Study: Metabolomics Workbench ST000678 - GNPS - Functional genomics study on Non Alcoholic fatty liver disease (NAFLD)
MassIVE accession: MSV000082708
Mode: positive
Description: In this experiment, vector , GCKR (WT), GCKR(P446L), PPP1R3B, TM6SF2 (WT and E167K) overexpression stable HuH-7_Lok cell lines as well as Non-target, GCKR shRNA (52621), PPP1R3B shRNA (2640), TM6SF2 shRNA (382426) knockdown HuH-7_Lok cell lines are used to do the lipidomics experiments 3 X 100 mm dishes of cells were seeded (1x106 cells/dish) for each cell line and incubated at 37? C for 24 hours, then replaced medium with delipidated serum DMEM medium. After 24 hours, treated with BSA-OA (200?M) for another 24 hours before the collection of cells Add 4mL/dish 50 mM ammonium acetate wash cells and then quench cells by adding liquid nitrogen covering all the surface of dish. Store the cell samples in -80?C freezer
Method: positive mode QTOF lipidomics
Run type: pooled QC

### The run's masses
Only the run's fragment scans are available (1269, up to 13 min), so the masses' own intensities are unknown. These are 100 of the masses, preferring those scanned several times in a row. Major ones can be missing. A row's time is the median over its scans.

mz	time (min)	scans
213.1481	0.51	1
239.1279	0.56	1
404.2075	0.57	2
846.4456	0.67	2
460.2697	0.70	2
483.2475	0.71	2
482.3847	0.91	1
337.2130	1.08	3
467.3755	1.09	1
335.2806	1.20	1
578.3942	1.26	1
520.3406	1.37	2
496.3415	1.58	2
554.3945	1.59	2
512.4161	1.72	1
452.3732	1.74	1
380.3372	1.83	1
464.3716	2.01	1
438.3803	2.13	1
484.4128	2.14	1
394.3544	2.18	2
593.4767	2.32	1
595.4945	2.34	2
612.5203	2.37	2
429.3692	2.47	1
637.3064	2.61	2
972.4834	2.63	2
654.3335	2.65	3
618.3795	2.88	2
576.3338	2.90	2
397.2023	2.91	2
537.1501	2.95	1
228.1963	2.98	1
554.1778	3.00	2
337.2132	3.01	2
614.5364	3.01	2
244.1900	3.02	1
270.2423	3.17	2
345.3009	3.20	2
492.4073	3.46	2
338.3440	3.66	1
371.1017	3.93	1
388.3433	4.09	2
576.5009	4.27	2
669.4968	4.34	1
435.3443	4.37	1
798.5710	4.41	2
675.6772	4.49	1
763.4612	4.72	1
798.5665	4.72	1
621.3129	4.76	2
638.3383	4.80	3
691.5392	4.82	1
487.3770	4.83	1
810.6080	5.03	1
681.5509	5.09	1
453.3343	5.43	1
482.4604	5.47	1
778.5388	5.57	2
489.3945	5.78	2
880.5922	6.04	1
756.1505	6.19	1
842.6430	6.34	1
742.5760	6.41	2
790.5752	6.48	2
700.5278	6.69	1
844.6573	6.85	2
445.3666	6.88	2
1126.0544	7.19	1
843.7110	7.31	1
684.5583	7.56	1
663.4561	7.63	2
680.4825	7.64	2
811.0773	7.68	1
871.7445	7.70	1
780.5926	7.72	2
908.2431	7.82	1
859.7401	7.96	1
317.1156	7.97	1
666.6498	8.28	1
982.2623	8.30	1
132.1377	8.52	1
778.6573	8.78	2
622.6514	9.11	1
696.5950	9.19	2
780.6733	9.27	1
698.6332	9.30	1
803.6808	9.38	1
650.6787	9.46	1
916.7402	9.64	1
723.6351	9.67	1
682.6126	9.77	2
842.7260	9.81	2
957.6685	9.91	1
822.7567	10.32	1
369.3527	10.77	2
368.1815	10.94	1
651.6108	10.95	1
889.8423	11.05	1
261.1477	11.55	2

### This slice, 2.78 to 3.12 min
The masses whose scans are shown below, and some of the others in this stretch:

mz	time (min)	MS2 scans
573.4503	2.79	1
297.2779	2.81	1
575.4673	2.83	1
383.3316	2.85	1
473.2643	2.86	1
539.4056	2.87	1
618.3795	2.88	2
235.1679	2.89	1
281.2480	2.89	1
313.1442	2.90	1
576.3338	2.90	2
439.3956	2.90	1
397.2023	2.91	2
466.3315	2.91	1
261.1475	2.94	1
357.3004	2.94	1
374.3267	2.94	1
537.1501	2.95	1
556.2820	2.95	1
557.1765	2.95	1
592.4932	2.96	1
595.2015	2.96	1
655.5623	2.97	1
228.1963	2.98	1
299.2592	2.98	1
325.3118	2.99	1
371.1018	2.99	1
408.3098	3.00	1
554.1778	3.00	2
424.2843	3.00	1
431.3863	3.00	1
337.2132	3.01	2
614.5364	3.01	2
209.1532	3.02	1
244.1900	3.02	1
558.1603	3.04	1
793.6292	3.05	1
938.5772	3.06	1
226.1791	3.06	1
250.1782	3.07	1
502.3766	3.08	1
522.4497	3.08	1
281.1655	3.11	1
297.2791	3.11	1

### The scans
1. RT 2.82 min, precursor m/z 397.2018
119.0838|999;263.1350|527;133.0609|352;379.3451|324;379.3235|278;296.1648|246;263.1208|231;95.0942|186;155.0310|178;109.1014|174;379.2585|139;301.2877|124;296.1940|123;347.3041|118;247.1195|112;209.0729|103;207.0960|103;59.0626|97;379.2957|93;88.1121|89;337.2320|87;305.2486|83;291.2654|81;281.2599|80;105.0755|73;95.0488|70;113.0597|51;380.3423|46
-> Tentative composition C24H29O5+. This scan alone may not settle the call.

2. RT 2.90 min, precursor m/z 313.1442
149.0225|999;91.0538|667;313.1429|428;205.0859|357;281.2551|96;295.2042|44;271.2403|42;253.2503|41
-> Likely Benzyl butyl phthalate, CCCCOC(=O)c1ccccc1C(=O)OCc1ccccc1 or a close isomer (C19H20O4, [M+H]+). (p = 0.80). Class: Benzene and substituted derivatives.
Candidates for C19H20O4 [M+H]+, with the chance of each:
  0.44 Benzyl butyl phthalate, CCCCOC(=O)c1ccccc1C(=O)OCc1ccccc1
  0.56 other
Assigned peaks:
  91.0538: C7H7+
  149.0225: C8H5O3+ (C11H16O lost)
  205.0859: C12H13O3+ (C7H8O lost)
  313.1429: C19H21O4+ precursor

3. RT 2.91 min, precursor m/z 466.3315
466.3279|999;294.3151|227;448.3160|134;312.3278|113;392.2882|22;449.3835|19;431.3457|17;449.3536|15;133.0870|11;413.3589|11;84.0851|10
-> Likely the lipid LPE O-18:1 (C23H48NO6P, [M+H]+). (p = 0.88).
Assigned peaks:
  294.3151: C20H40N+ (C3H9O6P lost)
  312.3278: C20H42NO+ (C3H7O5P lost)
  448.3160: C23H47NO5P+ (H2O lost)
  466.3279: C23H49NO6P+ precursor

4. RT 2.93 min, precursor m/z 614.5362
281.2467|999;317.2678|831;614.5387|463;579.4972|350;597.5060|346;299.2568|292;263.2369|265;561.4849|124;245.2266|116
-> C36H72NO6+; most likely C36H68O6 as [M+NH4]+. No structure assigned. (p = 0.91).
Assigned peaks:
  245.2266: C18H29+
  263.2369: C18H31O+
  281.2467: C18H33O2+
  299.2568: C18H35O3+
  317.2678: C18H37O4+
  561.4849: C36H65O4+ (2 H2O + NH3 lost)
  579.4972: C36H67O5+ (H2O + NH3 lost)
  597.5060: C36H69O6+ (NH3 lost)
  614.5387: C36H72NO6+ precursor

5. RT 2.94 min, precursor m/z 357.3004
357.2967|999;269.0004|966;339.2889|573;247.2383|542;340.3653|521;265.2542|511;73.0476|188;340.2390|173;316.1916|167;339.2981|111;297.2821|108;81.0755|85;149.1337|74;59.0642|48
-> The ion is C21H41O4+.

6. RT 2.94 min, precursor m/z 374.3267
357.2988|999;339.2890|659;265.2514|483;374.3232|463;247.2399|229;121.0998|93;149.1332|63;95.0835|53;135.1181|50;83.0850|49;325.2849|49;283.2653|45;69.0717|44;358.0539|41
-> Likely the lipid MG 18:1 (C21H40O4, [M+NH4]+). (p = 0.89).
Assigned peaks:
  83.0850: C6H11+
  149.1332: C11H17+
  265.2514: C18H33O+
  339.2890: C21H39O3+ (H2O + NH3 lost)
  357.2988: C21H41O4+ (NH3 lost)
  374.3232: C21H44NO4+ precursor

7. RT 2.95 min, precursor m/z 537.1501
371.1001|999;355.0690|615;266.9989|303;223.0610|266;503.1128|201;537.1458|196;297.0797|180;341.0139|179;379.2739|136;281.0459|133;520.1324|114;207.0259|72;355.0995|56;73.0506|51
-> Likely siloxane background ion. (p = 0.95)

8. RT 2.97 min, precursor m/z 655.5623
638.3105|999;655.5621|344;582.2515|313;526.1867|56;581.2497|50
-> The ion is C38H75N2O6+. This ion alone may not settle the call. Much of the strong signal is not assigned to this ion.

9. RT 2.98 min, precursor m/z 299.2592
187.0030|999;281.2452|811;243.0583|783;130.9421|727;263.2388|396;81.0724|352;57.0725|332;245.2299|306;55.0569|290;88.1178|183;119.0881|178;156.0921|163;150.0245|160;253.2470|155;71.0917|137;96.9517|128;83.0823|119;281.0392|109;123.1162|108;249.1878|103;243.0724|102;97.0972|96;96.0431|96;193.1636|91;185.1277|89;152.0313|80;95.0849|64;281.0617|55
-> The ion is C18H35O3+. This scan alone may not settle the call.

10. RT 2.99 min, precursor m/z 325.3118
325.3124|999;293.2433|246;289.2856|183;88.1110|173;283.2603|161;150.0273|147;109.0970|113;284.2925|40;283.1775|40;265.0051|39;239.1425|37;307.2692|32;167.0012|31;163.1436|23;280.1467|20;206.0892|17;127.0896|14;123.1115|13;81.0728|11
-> Fragments with one fitting formula: 88.1110 C5H14N+.

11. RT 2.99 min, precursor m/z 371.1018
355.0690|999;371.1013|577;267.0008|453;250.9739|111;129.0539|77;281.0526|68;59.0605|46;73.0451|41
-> Likely siloxane background ion. (p = 0.95)

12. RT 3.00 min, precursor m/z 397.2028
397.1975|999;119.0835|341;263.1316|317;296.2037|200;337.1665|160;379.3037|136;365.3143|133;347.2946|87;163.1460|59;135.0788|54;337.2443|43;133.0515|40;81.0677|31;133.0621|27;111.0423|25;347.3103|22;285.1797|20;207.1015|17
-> Tentative composition C24H29O5+. This scan alone may not settle the call.

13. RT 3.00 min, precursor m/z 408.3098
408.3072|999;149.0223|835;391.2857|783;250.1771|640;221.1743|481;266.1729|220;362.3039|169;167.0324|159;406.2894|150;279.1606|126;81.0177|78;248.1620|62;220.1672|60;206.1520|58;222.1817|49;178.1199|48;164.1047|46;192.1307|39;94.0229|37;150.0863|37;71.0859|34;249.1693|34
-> The ion is C24H42NO4+. (p = 0.99). Class: Benzene and substituted derivatives.
Assigned peaks:
  71.0859: C5H11+
  149.0223: C8H5O3+
  167.0324: C8H7O4+
  221.1743: C11H25O4+ (C13H17N lost)
  266.1729: C15H24NO3+ (C9H18O lost)
  279.1606: C16H23O4+ (C8H19N lost)
  362.3039: C23H40NO2+ (CH2O2 lost)
  391.2857: C24H39O4+ (NH3 lost)
  408.3072: C24H42NO4+ precursor

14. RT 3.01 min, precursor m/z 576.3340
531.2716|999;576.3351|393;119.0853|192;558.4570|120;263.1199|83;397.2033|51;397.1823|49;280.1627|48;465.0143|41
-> Losses from the precursor: C2H7N to 531.2716. Fragments with one fitting formula: 119.0853 C9H11+.

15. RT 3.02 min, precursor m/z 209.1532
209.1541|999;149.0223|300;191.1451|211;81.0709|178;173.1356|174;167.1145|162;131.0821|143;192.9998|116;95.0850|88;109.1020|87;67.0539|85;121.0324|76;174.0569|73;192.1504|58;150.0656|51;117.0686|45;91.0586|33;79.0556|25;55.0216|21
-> The ion is C13H21O2+. This scan alone may not settle the call.

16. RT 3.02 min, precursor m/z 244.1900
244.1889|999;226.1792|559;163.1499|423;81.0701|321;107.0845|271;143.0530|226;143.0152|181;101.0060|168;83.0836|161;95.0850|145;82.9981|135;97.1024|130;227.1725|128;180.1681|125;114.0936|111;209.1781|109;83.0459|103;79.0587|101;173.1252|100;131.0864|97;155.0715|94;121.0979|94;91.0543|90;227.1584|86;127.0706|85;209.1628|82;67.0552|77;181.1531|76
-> C13H26NO3+; most likely C13H25NO3 as [M+H]+. No structure assigned.

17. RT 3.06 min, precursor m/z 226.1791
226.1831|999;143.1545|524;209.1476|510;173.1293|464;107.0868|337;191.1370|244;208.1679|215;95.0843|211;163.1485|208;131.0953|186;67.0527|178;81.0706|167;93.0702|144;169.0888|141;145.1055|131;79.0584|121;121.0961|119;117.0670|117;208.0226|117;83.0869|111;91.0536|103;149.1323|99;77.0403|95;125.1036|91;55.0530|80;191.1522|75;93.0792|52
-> Elutes with scan 16, and the two masses fit one molecule, C13H25NO3, as [M+H]+ there and [M+H-H2O]+ here. From this scan alone: Losses from the precursor: H2O to 208.1679. Fragments with one fitting formula: 163.1485 C12H19+, 149.1323 C11H17+, 93.0702 C7H9+, 81.0706 C6H9+, 55.0530 C4H7+.

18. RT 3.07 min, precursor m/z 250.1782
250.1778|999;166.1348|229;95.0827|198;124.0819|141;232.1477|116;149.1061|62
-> C13H25NNaO2+; most likely C13H25NO2 as [M+Na]+. No structure assigned. (p = 0.90) Class: Fatty Acyls. This ion alone may not settle the call.

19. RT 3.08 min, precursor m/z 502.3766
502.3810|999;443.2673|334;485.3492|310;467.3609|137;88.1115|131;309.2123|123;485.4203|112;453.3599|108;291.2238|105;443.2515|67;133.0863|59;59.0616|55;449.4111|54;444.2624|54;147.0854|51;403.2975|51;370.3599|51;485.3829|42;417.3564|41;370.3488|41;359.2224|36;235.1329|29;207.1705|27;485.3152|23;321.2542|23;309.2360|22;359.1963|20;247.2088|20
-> Losses from the precursor: NH3 to 485.3492. Fragments with one fitting formula: 133.0863 C6H13O3+, 88.1115 C5H14N+.

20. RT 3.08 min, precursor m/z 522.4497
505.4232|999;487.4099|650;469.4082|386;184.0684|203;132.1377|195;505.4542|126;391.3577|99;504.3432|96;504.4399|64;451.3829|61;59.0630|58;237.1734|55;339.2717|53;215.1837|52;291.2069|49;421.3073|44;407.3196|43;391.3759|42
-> Losses from the precursor: NH3 to 505.4232, H2O + NH3 to 487.4099. Fragments with one fitting formula: 132.1377 C7H18NO+.

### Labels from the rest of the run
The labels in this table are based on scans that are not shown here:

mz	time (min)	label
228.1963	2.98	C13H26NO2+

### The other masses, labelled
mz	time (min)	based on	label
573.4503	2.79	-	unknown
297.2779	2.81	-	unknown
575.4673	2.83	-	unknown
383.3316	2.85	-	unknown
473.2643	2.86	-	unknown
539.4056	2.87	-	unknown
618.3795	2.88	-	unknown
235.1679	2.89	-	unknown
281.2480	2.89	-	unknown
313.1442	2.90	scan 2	likely Benzyl butyl phthalate or an isomer, C19H20O4 [M+H]+, usually a lab contaminant
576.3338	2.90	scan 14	unknown
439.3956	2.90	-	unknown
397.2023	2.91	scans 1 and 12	tentatively C24H29O5+
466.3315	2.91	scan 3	likely LPE O-18:1, C23H48NO6P [M+H]+
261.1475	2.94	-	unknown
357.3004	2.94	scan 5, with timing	probably [M+H]+ of the molecule that gives 374.3267 (likely MG 18:1)
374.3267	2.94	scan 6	likely MG 18:1, C21H40O4 [M+NH4]+
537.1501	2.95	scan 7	probably a siloxane background ion
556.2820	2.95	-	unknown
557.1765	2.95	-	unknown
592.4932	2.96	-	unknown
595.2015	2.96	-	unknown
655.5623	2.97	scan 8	probably C38H75N2O6+ (the spectrum may be mixed)
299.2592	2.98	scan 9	probably C18H35O3+
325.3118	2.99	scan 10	unknown
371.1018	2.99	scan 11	probably a siloxane background ion
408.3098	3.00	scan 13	C24H42NO4+
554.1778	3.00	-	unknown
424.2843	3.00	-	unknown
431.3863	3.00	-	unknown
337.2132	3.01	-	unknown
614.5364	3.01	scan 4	probably C36H68O6 [M+NH4]+
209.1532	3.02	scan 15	probably C13H21O2+
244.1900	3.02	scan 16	probably C13H25NO3 [M+H]+
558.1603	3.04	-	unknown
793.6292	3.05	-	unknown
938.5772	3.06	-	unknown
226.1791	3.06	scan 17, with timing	probably [M+H-H2O]+ of the molecule that gives 244.1900 (C13H25NO3)
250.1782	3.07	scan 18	probably C13H25NO2 [M+Na]+
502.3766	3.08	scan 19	unknown
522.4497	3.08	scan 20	unknown
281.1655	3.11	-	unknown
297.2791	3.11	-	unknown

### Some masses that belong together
- At 2.94 min, 2 masses probably come from one molecule, likely MG 18:1 (C21H40O4): 374.3267 [M+NH4]+ and 357.3004 [M+H]+.
- At 3.02 min, 2 masses probably come from one molecule, C13H25NO3: 244.1900 [M+H]+ and 226.1791 [M+H-H2O]+.